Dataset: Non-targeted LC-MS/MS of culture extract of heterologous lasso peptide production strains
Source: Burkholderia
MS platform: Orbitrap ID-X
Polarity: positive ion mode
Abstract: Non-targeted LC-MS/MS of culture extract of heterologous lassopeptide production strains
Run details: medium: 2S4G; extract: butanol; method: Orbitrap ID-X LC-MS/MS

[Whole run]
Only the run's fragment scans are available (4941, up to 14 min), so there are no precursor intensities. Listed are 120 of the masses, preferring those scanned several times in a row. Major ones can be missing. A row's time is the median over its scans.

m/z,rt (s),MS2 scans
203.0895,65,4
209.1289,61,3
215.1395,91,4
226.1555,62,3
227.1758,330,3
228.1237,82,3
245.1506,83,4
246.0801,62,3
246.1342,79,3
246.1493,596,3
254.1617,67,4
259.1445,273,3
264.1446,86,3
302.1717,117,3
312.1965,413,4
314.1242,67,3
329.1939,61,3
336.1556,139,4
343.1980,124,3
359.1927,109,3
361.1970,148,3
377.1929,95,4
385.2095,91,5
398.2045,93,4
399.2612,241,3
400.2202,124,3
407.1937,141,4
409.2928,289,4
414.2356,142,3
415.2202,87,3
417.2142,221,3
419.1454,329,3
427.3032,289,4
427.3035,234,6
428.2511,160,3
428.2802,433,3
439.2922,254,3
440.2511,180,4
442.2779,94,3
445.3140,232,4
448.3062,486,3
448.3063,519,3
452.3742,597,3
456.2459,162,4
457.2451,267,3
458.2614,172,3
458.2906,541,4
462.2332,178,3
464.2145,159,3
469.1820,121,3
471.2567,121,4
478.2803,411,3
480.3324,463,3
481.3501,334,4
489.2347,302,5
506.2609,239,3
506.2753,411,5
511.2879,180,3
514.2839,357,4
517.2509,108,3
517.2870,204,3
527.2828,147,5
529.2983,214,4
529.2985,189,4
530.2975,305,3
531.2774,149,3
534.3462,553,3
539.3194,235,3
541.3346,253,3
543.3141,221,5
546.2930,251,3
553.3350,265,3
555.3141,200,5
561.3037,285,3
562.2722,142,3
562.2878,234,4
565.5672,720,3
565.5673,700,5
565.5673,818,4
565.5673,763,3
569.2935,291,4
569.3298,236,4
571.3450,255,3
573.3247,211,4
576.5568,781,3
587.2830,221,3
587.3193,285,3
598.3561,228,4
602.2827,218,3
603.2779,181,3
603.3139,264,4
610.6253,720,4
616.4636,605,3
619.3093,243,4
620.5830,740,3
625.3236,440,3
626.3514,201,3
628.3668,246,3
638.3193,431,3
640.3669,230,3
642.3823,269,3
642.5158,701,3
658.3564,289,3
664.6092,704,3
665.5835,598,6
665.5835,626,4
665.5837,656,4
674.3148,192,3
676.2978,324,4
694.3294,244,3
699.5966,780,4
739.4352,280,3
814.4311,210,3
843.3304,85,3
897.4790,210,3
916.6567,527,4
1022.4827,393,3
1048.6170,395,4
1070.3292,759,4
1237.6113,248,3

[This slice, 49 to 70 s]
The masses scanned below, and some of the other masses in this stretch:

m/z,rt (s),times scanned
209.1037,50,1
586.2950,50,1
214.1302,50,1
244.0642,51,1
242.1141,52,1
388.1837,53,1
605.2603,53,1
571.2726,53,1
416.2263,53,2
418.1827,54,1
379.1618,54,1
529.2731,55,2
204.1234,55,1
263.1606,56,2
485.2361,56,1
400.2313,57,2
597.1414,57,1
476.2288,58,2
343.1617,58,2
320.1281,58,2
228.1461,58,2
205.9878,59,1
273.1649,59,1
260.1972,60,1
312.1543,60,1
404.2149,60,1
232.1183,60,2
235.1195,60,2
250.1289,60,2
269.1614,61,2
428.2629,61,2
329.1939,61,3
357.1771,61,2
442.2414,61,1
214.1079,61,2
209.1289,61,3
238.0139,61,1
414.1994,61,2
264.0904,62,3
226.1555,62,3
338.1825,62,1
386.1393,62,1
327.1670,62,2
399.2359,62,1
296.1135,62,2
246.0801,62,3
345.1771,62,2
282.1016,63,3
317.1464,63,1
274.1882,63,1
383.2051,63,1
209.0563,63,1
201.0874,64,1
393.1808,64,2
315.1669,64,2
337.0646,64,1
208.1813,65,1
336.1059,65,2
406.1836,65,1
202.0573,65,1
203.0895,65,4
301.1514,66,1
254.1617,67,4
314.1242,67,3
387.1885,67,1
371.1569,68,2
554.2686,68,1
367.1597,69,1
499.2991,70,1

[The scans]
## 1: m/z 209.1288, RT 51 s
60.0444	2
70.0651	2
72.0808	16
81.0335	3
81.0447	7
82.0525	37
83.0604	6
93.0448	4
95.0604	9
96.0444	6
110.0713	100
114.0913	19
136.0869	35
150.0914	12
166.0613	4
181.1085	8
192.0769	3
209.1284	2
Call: Best ion formula, uncertain: C11H17N2O2+.

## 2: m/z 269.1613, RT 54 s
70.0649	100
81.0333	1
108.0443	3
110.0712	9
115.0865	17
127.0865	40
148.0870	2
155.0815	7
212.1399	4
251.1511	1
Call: Tentatively NCC(=O)N1CCCC1C(=O)N1CCCC1C(N)=O or a related isomer (C12H20N4O3, [M+H]+). (p = 0.50).
Fragment ions:
- m/z 155.0815 C7H11N2O2+
- m/z 127.0865 C6H11N2O+
- m/z 115.0865 C5H11N2O+
- m/z 110.0712 C5H8N3+
- m/z 70.0649 C4H8N+

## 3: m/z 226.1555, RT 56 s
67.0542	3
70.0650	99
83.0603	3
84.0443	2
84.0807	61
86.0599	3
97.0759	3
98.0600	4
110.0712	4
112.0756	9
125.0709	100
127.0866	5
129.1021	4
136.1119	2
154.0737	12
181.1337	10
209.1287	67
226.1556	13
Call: The ion is C11H20N3O2+. (p = 0.99). Likely class: Carboxylic acids and derivatives. Possibly formed in the source.
Fragment ions:
- m/z 226.1556 C11H20N3O2+ precursor
- m/z 209.1287 C11H17N2O2+ (NH3 lost)
- m/z 181.1337 C10H17N2O+ (CH3NO lost)
- m/z 154.0737 C7H10N2O2+•
- m/z 129.1021 C6H13N2O+ (C5H7NO lost)
- m/z 127.0866 C6H11N2O+ (C5H9NO lost)
- m/z 125.0709 C6H9N2O+
- m/z 112.0756 C6H10NO+
- m/z 110.0712 C5H8N3+
- m/z 98.0600 C5H8NO+
- m/z 84.0807 C5H10N+
- m/z 70.0650 C4H8N+

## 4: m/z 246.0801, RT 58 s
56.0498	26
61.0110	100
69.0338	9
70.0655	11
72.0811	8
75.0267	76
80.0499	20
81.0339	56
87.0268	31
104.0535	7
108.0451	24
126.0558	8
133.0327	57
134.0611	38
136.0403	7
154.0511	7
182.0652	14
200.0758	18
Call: Likely formula C10H15NO4S ([M+H]+, ion C10H16NO4S+). (p = 0.87). Likely class: Carboxylic acids and derivatives.
Fragment ions:
- m/z 136.0403 C7H6NO2+
- m/z 134.0611 C8H8NO+
- m/z 133.0327 C5H9O2S+
- m/z 126.0558 C6H8NO2+
- m/z 108.0451 C6H6NO+
- m/z 104.0535 C4H10NS+
- m/z 87.0268 C4H7S+
- m/z 81.0339 C5H5O+
- m/z 80.0499 C5H6N+
- m/z 75.0267 C3H7S+
- m/z 72.0811 C4H10N+
- m/z 70.0655 C4H8N+
- m/z 69.0338 C4H5O+
- m/z 61.0110 C2H5S+
- m/z 56.0498 C3H6N+

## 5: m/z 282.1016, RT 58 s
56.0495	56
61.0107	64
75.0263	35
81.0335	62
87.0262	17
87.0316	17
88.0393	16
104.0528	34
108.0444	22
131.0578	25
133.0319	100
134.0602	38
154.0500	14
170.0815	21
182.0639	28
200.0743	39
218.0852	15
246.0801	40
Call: Likely formula C10H19NO6S ([M+H]+, ion C10H20NO6S+). (p = 0.83).
Candidates for C10H19NO6S [M+H]+, with the chance of each:
- CSCCC(NC(=O)C(O)CC(O)CO)C(=O)O (in silico) 0.13
- none of these 0.87
Fragment ions:
- m/z 246.0801 C10H16NO4S+ (2 H2O lost)
- m/z 218.0852 C9H16NO3S+ (CH2O2 + H2O lost)
- m/z 200.0743 C9H14NO2S+
- m/z 182.0639 C9H12NOS+
- m/z 170.0815 C8H12NO3+
- m/z 154.0500 C7H8NO3+
- m/z 134.0602 C8H8NO+
- m/z 133.0319 C5H9O2S+
- m/z 108.0444 C6H6NO+
- m/z 104.0528 C4H10NS+
- m/z 88.0393 C3H6NO2+
- m/z 87.0262 C4H7S+
- m/z 81.0335 C5H5O+
- m/z 75.0263 C3H7S+
- m/z 61.0107 C2H5S+
- m/z 56.0495 C3H6N+

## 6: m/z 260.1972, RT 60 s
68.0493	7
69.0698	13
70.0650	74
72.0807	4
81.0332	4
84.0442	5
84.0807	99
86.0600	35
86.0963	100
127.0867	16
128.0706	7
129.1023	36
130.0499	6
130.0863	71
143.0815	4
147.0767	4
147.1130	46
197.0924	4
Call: Likely formula C12H25N3O3 ([M+H]+, ion C12H26N3O3+). (p = 0.94).
Fragment ions:
- m/z 147.1130 C6H15N2O2+
- m/z 147.0767 C5H11N2O3+
- m/z 130.0863 C6H12NO2+
- m/z 130.0499 C5H8NO3+
- m/z 129.1023 C6H13N2O+
- m/z 128.0706 C6H10NO2+
- m/z 127.0867 C6H11N2O+
- m/z 86.0963 C5H12N+
- m/z 86.0600 C4H8NO+
- m/z 84.0807 C5H10N+
- m/z 84.0442 C4H6NO+
- m/z 72.0807 C4H10N+
- m/z 70.0650 C4H8N+
- m/z 69.0698 C5H9+
- m/z 68.0493 C4H6N+

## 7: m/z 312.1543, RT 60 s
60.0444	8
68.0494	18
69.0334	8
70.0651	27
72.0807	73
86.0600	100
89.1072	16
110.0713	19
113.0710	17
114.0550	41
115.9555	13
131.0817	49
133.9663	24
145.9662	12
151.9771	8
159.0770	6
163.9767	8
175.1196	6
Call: By mass alone: 159.0770 C6H11N2O3+, 131.0817 C5H11N2O2+, 114.0550 C5H8NO2+, 113.0710 C5H9N2O+, 110.0713 C5H8N3+, 89.1072 C4H13N2+, 86.0600 C4H8NO+, 72.0807 C4H10N+, 70.0651 C4H8N+, 69.0334 C4H5O+, 68.0494 C4H6N+, 60.0444 C2H6NO+. Commonly read as 110.0713 (histidine immonium), 70.0651 (proline immonium), though other structures fit.

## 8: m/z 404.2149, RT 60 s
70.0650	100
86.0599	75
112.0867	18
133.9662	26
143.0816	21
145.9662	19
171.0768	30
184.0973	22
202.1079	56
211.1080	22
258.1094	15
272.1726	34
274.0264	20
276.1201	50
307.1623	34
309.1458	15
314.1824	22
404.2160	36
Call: Best ion formula, uncertain: C16H30N5O7+. This ion alone may not settle the call. (p = 0.69).
Fragment ions:
- m/z 404.2160 C16H30N5O7+ precursor
- m/z 314.1824 C13H24N5O4+ (C3H6O3 lost)
- m/z 309.1458 C15H21N2O5+
- m/z 307.1623 C11H23N4O6+ (C5H7NO lost)
- m/z 276.1201 C10H18N3O6+
- m/z 272.1726 C11H22N5O3+
- m/z 258.1094 C10H16N3O5+
- m/z 211.1080 C10H15N2O3+
- m/z 184.0973 C9H14NO3+
- m/z 171.0768 C7H11N2O3+
- m/z 143.0816 C6H11N2O2+
- m/z 112.0867 C5H10N3+
- m/z 86.0599 C4H8NO+
- m/z 70.0650 C4H8N+

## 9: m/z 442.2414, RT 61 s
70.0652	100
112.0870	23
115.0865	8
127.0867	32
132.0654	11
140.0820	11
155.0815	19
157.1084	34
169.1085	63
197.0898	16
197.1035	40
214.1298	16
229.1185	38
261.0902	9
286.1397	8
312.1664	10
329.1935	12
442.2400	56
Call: Likely formula C18H31N7O6 ([M+H]+, ion C18H32N7O6+). (p = 0.99).
Fragment ions:
- m/z 442.2400 C18H32N7O6+ precursor
- m/z 329.1935 C13H25N6O4+
- m/z 312.1664 C13H22N5O4+
- m/z 286.1397 C12H20N3O5+
- m/z 229.1185 C10H17N2O4+
- m/z 214.1298 C8H16N5O2+
- m/z 197.1035 C8H13N4O2+
- m/z 169.1085 C7H13N4O+
- m/z 157.1084 C6H13N4O+
- m/z 155.0815 C7H11N2O2+
- m/z 140.0820 C6H10N3O+
- m/z 132.0654 C5H10NO3+
- m/z 127.0867 C6H11N2O+
- m/z 115.0865 C5H11N2O+
- m/z 112.0870 C5H10N3+
- m/z 70.0652 C4H8N+

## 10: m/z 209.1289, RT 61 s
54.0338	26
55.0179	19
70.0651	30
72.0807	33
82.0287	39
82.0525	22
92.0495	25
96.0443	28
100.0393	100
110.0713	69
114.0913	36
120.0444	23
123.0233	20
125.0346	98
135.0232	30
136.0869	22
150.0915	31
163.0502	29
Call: The ion is C11H17N2O2+. This scan alone may not settle the call. (p = 0.97).
Fragment ions:
- m/z 150.0915 C9H12NO+ (C2H5NO lost)
- m/z 125.0346 C5H5N2O2+ (C6H12 lost)
- m/z 120.0444 C7H6NO+ (C4H11NO lost)
- m/z 114.0913 C6H12NO+ (C5H5NO lost)
- m/z 100.0393 C4H6NO2+
- m/z 96.0443 C5H6NO+
- m/z 92.0495 C6H6N+
- m/z 82.0287 C4H4NO+
- m/z 72.0807 C4H10N+
- m/z 70.0651 C4H8N+
- m/z 55.0179 C3H3O+
- m/z 54.0338 C3H4N+

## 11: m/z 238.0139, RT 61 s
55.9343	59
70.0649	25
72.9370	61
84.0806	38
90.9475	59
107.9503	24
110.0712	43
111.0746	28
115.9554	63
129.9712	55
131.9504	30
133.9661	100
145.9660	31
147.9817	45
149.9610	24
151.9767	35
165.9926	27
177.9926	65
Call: Reads as inorganic or metal-containing ion. (p = 0.80)

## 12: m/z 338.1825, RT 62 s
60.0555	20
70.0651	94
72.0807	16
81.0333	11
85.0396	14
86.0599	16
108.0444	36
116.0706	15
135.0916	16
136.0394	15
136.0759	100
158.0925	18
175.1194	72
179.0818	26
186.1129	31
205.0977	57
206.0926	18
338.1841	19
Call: Likely Kyotorphin, N=C(N)NCCCC(NC(=O)C(N)Cc1ccc(O)cc1)C(=O)O or a close isomer (C15H23N5O4, [M+H]+). (p = 0.77). Likely class: Carboxylic acids and derivatives.
Fragment ions:
- m/z 338.1841 C15H24N5O4+ precursor
- m/z 206.0926 C10H12N3O2+
- m/z 205.0977 C11H13N2O2+
- m/z 186.1129 C9H16NO3+
- m/z 179.0818 C9H11N2O2+
- m/z 175.1194 C6H15N4O2+
- m/z 158.0925 C6H12N3O2+
- m/z 136.0759 C8H10NO+
- m/z 136.0394 C7H6NO2+
- m/z 135.0916 C8H11N2+
- m/z 116.0706 C5H10NO2+
- m/z 108.0444 C6H6NO+
- m/z 86.0599 C4H8NO+
- m/z 85.0396 C3H5N2O+
- m/z 81.0333 C5H5O+
- m/z 72.0807 C4H10N+
- m/z 70.0651 C4H8N+

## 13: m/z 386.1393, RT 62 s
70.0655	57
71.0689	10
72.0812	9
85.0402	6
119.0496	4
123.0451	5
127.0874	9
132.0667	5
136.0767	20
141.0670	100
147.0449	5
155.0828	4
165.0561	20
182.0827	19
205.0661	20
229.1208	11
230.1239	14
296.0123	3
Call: By mass alone: 85.0402 C3H5N2O+, 72.0812 C4H10N+, 70.0655 C4H8N+. Commonly read as 70.0655 (proline immonium), though other structures fit.

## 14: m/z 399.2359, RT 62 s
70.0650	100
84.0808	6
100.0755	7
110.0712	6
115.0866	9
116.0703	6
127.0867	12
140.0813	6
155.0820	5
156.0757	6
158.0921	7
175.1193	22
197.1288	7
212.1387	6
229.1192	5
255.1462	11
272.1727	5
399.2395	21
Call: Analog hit: a known compound | CCC(C)C(N)C(=O)N1CCCC1C(=O)NC(CCCN=C(N)N)C(=O)O | [M+H]+ | delta +13.9793 | +O -H2. Formula C17H30N6O5, [M+H]+. The link is tentative.
Fragment ions:
- m/z 399.2395 C17H31N6O5+ precursor
- m/z 272.1727 C11H22N5O3+
- m/z 255.1462 C11H19N4O3+
- m/z 229.1192 C10H17N2O4+
- m/z 212.1387 C10H18N3O2+
- m/z 197.1288 C10H17N2O2+
- m/z 175.1193 C6H15N4O2+
- m/z 158.0921 C6H12N3O2+
- m/z 155.0820 C7H11N2O2+
- m/z 140.0813 C6H10N3O+
- m/z 127.0867 C6H11N2O+
- m/z 116.0703 C5H10NO2+
- m/z 115.0866 C5H11N2O+
- m/z 110.0712 C5H8N3+
- m/z 100.0755 C5H10NO+
- m/z 84.0808 C5H10N+
- m/z 70.0650 C4H8N+

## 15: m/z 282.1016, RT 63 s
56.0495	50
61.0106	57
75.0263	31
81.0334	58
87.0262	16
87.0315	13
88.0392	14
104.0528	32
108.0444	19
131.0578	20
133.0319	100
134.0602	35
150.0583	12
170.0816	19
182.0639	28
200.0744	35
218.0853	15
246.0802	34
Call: Likely formula C10H19NO6S ([M+H]+, ion C10H20NO6S+). (p = 0.83). Likely class: Carboxylic acids and derivatives.
Candidates for C10H19NO6S [M+H]+, with the chance of each:
- CSCCC(NC(=O)C(O)CC(O)CO)C(=O)O (in silico) 0.13
- none of these 0.87
Fragment ions:
- m/z 246.0802 C10H16NO4S+ (2 H2O lost)
- m/z 218.0853 C9H16NO3S+ (CH2O2 + H2O lost)
- m/z 200.0744 C9H14NO2S+
- m/z 182.0639 C9H12NOS+
- m/z 170.0816 C8H12NO3+
- m/z 150.0583 C5H12NO2S+
- m/z 134.0602 C8H8NO+
- m/z 133.0319 C5H9O2S+
- m/z 108.0444 C6H6NO+
- m/z 104.0528 C4H10NS+
- m/z 88.0392 C3H6NO2+
- m/z 87.0262 C4H7S+
- m/z 81.0334 C5H5O+
- m/z 75.0263 C3H7S+
- m/z 61.0106 C2H5S+
- m/z 56.0495 C3H6N+

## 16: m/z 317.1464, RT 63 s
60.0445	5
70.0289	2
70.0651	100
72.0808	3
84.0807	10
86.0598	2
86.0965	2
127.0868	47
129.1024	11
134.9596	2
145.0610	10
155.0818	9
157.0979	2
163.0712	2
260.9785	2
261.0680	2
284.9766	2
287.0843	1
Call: Likely formula C12H20N4O6 ([M+H]+, ion C12H21N4O6+). (p = 0.98). Likely class: Polypeptides.
Candidates for C12H20N4O6 [M+H]+, with the chance of each:
- NCC(=O)N1CCCC1C(=O)NC(CO)C(=O)NCC(=O)O (in silico) 0.14
- none of these 0.86
Fragment ions:
- m/z 155.0818 C7H11N2O2+
- m/z 145.0610 C5H9N2O3+
- m/z 129.1024 C6H13N2O+
- m/z 127.0868 C6H11N2O+
- m/z 84.0807 C5H10N+
- m/z 70.0651 C4H8N+
- m/z 60.0445 C2H6NO+

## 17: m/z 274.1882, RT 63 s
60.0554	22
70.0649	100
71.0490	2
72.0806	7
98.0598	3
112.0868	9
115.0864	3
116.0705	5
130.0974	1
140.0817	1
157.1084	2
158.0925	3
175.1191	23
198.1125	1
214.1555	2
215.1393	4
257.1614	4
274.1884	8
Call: Likely formula C11H23N5O3 ([M+H]+, ion C11H24N5O3+). (p = 1.00). Likely class: Carboxylic acids and derivatives.
Candidates for C11H23N5O3 [M+H]+, with the chance of each:
- Arg-Val, CC(C)C(NC(=O)C(N)CCCNC(=N)N)C(=O)O 0.18
- none of these 0.82
Fragment ions:
- m/z 274.1884 C11H24N5O3+ precursor
- m/z 215.1393 C10H19N2O3+ (CH5N3 lost)
- m/z 175.1191 C6H15N4O2+ (C5H9NO lost)
- m/z 116.0705 C5H10NO2+
- m/z 112.0868 C5H10N3+
- m/z 72.0806 C4H10N+
- m/z 70.0649 C4H8N+

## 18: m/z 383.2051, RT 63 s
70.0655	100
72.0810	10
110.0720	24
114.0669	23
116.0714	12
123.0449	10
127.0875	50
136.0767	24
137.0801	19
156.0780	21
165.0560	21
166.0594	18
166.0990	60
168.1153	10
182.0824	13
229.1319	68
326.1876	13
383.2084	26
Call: Best ion formula, uncertain: C16H27N6O5+. (p = 0.63).
Fragment ions:
- m/z 383.2084 C16H27N6O5+ precursor
- m/z 166.0990 C10H14O2+•
- m/z 137.0801 C5H13O4+
- m/z 136.0767 C8H10NO+
- m/z 127.0875 C6H11N2O+
- m/z 123.0449 C7H7O2+
- m/z 116.0714 C5H10NO2+
- m/z 114.0669 C4H8N3O+
- m/z 110.0720 C5H8N3+
- m/z 72.0810 C4H10N+
- m/z 70.0655 C4H8N+

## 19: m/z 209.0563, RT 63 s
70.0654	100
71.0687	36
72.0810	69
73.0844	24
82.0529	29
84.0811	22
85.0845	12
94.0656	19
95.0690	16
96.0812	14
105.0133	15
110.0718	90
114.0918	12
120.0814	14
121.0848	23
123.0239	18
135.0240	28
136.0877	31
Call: The ion is C9H9N2O4+. This scan alone may not settle the call. Some main peaks are unassigned, so the spectrum may be mixed.

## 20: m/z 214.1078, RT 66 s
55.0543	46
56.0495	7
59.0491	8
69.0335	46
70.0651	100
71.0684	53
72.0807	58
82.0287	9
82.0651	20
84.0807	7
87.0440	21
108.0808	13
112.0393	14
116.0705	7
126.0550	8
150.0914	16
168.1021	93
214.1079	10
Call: The ion is C10H16NO4+. (p = 1.00).
Fragment ions:
- m/z 214.1079 C10H16NO4+ precursor
- m/z 168.1021 C9H14NO2+ (CH2O2 lost)
- m/z 150.0914 C9H12NO+ (CH2O2 + H2O lost)
- m/z 126.0550 C6H8NO2+ (C4H8O2 lost)
- m/z 116.0705 C5H10NO2+ (C5H6O2 lost)
- m/z 112.0393 C5H6NO2+
- m/z 108.0808 C7H10N+
- m/z 87.0440 C4H7O2+
- m/z 84.0807 C5H10N+
- m/z 82.0651 C5H8N+
- m/z 82.0287 C4H4NO+
- m/z 72.0807 C4H10N+
- m/z 70.0651 C4H8N+
- m/z 69.0335 C4H5O+
- m/z 59.0491 C3H7O+
- m/z 56.0495 C3H6N+
- m/z 55.0543 C4H7+

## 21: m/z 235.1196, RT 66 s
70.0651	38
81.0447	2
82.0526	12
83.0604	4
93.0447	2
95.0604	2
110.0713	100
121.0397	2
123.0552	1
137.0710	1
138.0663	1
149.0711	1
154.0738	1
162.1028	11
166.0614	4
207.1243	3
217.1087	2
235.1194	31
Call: Neutral formula C11H14N4O2 ([M+H]+); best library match Cyclo(his-pro), SMILES O=C1NC(Cc2cnc[nH]2)C(=O)N2CCCC12.
Fragment ions:
- m/z 235.1194 C11H15N4O2+ precursor
- m/z 217.1087 C11H13N4O+ (H2O lost)
- m/z 207.1243 C10H15N4O+ (CO lost)
- m/z 166.0614 C7H8N3O2+ (C4H7N lost)
- m/z 162.1028 C9H12N3+ (C2H3NO2 lost)
- m/z 149.0711 C8H9N2O+ (C3H6N2O lost)
- m/z 138.0663 C6H8N3O+ (C5H7NO lost)
- m/z 137.0710 C7H9N2O+ (C4H6N2O lost)
- m/z 123.0552 C6H7N2O+
- m/z 121.0397 C6H5N2O+
- m/z 110.0713 C5H8N3+
- m/z 95.0604 C5H7N2+
- m/z 93.0447 C5H5N2+
- m/z 83.0604 C4H7N2+
- m/z 81.0447 C4H5N2+
- m/z 70.0651 C4H8N+

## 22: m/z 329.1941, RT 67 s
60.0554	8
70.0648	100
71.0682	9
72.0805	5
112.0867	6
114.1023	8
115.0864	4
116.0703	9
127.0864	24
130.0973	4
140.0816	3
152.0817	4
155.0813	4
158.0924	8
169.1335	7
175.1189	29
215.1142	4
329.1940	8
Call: Tentatively H-Gly-Pro-Arg-OH, NCC(=O)N1CCCC1C(=O)NC(CCCN=C(N)N)C(=O)O or a related isomer (C13H24N6O4, [M+H]+). (p = 0.65). Likely class: Polypeptides.
Fragment ions:
- m/z 329.1940 C13H25N6O4+ precursor
- m/z 175.1189 C6H15N4O2+
- m/z 169.1335 C9H17N2O+
- m/z 158.0924 C6H12N3O2+
- m/z 155.0813 C7H11N2O2+
- m/z 152.0817 C7H10N3O+
- m/z 127.0864 C6H11N2O+
- m/z 116.0703 C5H10NO2+
- m/z 114.1023 C5H12N3+
- m/z 112.0867 C5H10N3+
- m/z 72.0805 C4H10N+
- m/z 70.0648 C4H8N+

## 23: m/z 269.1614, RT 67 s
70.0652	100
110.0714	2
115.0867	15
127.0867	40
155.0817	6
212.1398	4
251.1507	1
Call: Best ion formula, uncertain: C12H21N4O3+. Possibly formed in the source. (p = 0.85).
Fragment ions:
- m/z 212.1398 C10H18N3O2+ (C2H3NO lost)
- m/z 155.0817 C7H11N2O2+
- m/z 127.0867 C6H11N2O+
- m/z 115.0867 C5H11N2O+
- m/z 70.0652 C4H8N+

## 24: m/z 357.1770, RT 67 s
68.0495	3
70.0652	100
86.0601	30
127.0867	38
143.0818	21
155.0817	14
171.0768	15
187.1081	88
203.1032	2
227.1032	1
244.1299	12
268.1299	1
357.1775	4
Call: Likely formula C15H24N4O6 ([M+H]+, ion C15H25N4O6+). (p = 0.98).
Candidates for C15H24N4O6 [M+H]+, with the chance of each:
- CC(NC(=O)C1CCCN1C(=O)CNC(=O)C1CC(O)CN1)C(=O)O (in silico) 0.18
- none of these 0.82
Fragment ions:
- m/z 357.1775 C15H25N4O6+ precursor
- m/z 244.1299 C10H18N3O4+
- m/z 187.1081 C8H15N2O3+
- m/z 171.0768 C7H11N2O3+
- m/z 155.0817 C7H11N2O2+
- m/z 143.0818 C6H11N2O2+
- m/z 127.0867 C6H11N2O+
- m/z 86.0601 C4H8NO+
- m/z 70.0652 C4H8N+

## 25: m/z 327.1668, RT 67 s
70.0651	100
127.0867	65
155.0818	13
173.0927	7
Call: Likely formula C14H22N4O5 ([M+H]+, ion C14H23N4O5+). (p = 0.99). Likely class: Polypeptides.
Candidates for C14H22N4O5 [M+H]+, with the chance of each:
- NCC(=O)N1CCCC1C(=O)N1CCCC1C(=O)NCC(=O)O (in silico) 0.15
- none of these 0.85
Fragment ions:
- m/z 173.0927 C7H13N2O3+
- m/z 155.0818 C7H11N2O2+
- m/z 127.0867 C6H11N2O+
- m/z 70.0651 C4H8N+

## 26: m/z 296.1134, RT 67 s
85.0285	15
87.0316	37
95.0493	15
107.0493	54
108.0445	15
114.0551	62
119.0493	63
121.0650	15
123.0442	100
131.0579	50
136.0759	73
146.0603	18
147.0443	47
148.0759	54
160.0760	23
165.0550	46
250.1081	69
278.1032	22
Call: The ion is C14H18NO6+. (p = 0.99).
Fragment ions:
- m/z 278.1032 C14H16NO5+ (H2O lost)
- m/z 250.1081 C13H16NO4+ (CH2O2 lost)
- m/z 165.0550 C9H9O3+
- m/z 160.0760 C10H10NO+
- m/z 148.0759 C9H10NO+
- m/z 147.0443 C9H7O2+
- m/z 146.0603 C9H8NO+
- m/z 136.0759 C8H10NO+
- m/z 123.0442 C7H7O2+
- m/z 121.0650 C8H9O+
- m/z 119.0493 C8H7O+
- m/z 114.0551 C5H8NO2+
- m/z 108.0445 C6H6NO+
- m/z 107.0493 C7H7O+
- m/z 95.0493 C6H7O+
- m/z 85.0285 C4H5O2+

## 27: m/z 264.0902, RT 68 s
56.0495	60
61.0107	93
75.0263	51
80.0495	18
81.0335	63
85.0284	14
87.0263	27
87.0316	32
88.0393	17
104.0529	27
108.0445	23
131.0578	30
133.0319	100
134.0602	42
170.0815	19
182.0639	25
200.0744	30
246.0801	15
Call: Comes out with scan 5, and together they fit one molecule, C10H19NO6S, as [M+H]+ there and [M+H-H2O]+ here. The ion is then C10H18NO5S+.
Fragment ions:
- m/z 246.0801 C10H16NO4S+ (H2O lost)
- m/z 200.0744 C9H14NO2S+ (CH2O2 + H2O lost)
- m/z 182.0639 C9H12NOS+
- m/z 170.0815 C8H12NO3+ (C2H6O2S lost)
- m/z 134.0602 C8H8NO+
- m/z 133.0319 C5H9O2S+
- m/z 108.0445 C6H6NO+
- m/z 104.0529 C4H10NS+
- m/z 88.0393 C3H6NO2+
- m/z 87.0263 C4H7S+
- m/z 85.0284 C4H5O2+
- m/z 81.0335 C5H5O+
- m/z 80.0495 C5H6N+
- m/z 75.0263 C3H7S+
- m/z 61.0107 C2H5S+
- m/z 56.0495 C3H6N+

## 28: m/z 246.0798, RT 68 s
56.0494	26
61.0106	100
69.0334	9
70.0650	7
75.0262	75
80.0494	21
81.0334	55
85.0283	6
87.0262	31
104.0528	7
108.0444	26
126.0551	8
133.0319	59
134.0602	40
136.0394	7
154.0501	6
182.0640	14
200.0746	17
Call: Comes out with scan 5, and together they fit one molecule, C10H19NO6S, as [M+H]+ there and [M+H-2H2O]+ here. The ion is then C10H16NO4S+.
Fragment ions:
- m/z 200.0746 C9H14NO2S+ (CH2O2 lost)
- m/z 182.0640 C9H12NOS+ (CH2O2 + H2O lost)
- m/z 154.0501 C7H8NO3+ (C3H8OS lost)
- m/z 136.0394 C7H6NO2+
- m/z 134.0602 C8H8NO+
- m/z 133.0319 C5H9O2S+
- m/z 126.0551 C6H8NO2+
- m/z 108.0444 C6H6NO+
- m/z 104.0528 C4H10NS+
- m/z 87.0262 C4H7S+
- m/z 85.0283 C4H5O2+
- m/z 81.0334 C5H5O+
- m/z 80.0494 C5H6N+
- m/z 75.0262 C3H7S+
- m/z 70.0650 C4H8N+
- m/z 69.0334 C4H5O+
- m/z 61.0106 C2H5S+
- m/z 56.0494 C3H6N+

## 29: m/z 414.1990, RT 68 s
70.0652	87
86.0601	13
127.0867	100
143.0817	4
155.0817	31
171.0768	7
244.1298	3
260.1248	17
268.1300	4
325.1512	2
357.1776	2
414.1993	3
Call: Likely formula C17H27N5O7 ([M+H]+, ion C17H28N5O7+). (p = 0.97). Likely class: Polypeptides.
Candidates for C17H27N5O7 [M+H]+, with the chance of each:
- CC(NC(=O)CNC(=O)C1CC(O)CN1C(=O)C1CCCN1C(=O)CN)C(=O)O (in silico) 0.14
- none of these 0.86
Fragment ions:
- m/z 414.1993 C17H28N5O7+ precursor
- m/z 260.1248 C10H18N3O5+
- m/z 171.0768 C7H11N2O3+
- m/z 155.0817 C7H11N2O2+
- m/z 127.0867 C6H11N2O+
- m/z 86.0601 C4H8NO+
- m/z 70.0652 C4H8N+

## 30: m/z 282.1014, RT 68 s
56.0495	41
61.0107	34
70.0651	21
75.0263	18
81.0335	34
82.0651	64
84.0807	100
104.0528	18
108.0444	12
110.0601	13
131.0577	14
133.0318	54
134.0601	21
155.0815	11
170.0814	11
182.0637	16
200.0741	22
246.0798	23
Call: Likely formula C10H19NO6S ([M+H]+, ion C10H20NO6S+). (p = 0.80). Likely class: Carboxylic acids and derivatives.
Candidates for C10H19NO6S [M+H]+, with the chance of each:
- CSCCC(NC(=O)C(O)CC(O)CO)C(=O)O (in silico) 0.13
- none of these 0.87
Fragment ions:
- m/z 246.0798 C10H16NO4S+ (2 H2O lost)
- m/z 200.0741 C9H14NO2S+
- m/z 182.0637 C9H12NOS+
- m/z 170.0814 C8H12NO3+
- m/z 134.0601 C8H8NO+
- m/z 133.0318 C5H9O2S+
- m/z 110.0601 C6H8NO+
- m/z 108.0444 C6H6NO+
- m/z 104.0528 C4H10NS+
- m/z 84.0807 C5H10N+
- m/z 82.0651 C5H8N+
- m/z 81.0335 C5H5O+
- m/z 75.0263 C3H7S+
- m/z 70.0651 C4H8N+
- m/z 61.0107 C2H5S+
- m/z 56.0495 C3H6N+

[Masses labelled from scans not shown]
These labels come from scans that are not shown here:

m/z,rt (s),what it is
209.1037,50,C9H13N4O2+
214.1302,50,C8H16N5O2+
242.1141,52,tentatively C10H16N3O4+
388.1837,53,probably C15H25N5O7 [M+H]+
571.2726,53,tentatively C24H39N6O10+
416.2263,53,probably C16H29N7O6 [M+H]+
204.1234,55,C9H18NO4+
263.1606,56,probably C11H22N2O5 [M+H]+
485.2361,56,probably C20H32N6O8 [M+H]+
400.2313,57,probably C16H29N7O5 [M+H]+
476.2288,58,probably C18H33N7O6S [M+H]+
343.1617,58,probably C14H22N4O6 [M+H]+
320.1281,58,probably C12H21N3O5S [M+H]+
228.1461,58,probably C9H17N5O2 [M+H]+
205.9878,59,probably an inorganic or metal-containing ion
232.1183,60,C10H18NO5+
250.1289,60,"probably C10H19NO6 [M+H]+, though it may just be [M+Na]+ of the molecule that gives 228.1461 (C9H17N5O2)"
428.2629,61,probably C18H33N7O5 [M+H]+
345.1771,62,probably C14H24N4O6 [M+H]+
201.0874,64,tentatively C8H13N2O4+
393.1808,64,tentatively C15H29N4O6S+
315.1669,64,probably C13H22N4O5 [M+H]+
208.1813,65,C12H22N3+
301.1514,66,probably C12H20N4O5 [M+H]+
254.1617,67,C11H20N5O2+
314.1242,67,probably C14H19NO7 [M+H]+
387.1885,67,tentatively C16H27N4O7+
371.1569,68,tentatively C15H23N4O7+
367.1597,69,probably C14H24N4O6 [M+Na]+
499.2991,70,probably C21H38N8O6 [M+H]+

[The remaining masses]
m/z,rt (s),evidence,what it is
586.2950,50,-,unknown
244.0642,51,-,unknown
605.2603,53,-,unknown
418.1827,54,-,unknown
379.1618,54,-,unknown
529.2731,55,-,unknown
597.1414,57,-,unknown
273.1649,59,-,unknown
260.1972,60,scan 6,probably C12H25N3O3 [M+H]+
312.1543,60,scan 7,unknown
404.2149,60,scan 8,tentatively C16H30N5O7+
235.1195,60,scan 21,"putatively Cyclo(his-pro), C11H14N4O2 [M+H]+"
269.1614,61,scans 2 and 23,"tentatively NCC(=O)N1CCCC1C(=O)N1CCCC1C(N)=O or an isomer, C12H20N4O3 [M+H]+"
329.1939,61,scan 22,"tentatively H-Gly-Pro-Arg-OH or an isomer, C13H24N6O4 [M+H]+"
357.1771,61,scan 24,probably C15H24N4O6 [M+H]+
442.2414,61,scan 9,probably C18H31N7O6 [M+H]+
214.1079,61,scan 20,C10H16NO4+
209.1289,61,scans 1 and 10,tentatively C11H17N2O2+
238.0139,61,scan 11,probably an inorganic or metal-containing ion
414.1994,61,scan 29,probably C17H27N5O7 [M+H]+
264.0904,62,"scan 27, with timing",probably [M+H-H2O]+ of the molecule that gives 282.1016 (C10H19NO6S)
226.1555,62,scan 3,C11H20N3O2+
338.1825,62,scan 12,"likely Kyotorphin or an isomer, C15H23N5O4 [M+H]+"
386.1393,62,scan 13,unknown
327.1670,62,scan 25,probably C14H22N4O5 [M+H]+
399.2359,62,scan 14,probably C17H30N6O5 [M+H]+
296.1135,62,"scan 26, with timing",probably [M+H-H2O]+ of the molecule that gives 314.1242 (C14H19NO7)
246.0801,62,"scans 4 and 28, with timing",probably [M+H-2H2O]+ of the molecule that gives 282.1016 (C10H19NO6S)
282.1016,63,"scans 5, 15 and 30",probably C10H19NO6S [M+H]+
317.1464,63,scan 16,probably C12H20N4O6 [M+H]+
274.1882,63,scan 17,probably C11H23N5O3 [M+H]+
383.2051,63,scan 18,tentatively C16H27N6O5+
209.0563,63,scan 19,probably C9H9N2O4+ (the spectrum may be mixed)
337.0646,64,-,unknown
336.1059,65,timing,probably [M+Na]+ of the molecule that gives 314.1242 (C14H19NO7)
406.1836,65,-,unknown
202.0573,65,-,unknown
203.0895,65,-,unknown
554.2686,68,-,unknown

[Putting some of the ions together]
- At 63 s, 3 masses probably come from one molecule, C10H19NO6S: 282.1016 [M+H]+, 264.0904 [M+H-H2O]+ and 246.0801 [M+H-2H2O]+.
- At 67 s, 3 masses probably come from one molecule, C14H19NO7: 314.1242 [M+H]+, 336.1059 [M+Na]+ and 296.1135 [M+H-H2O]+.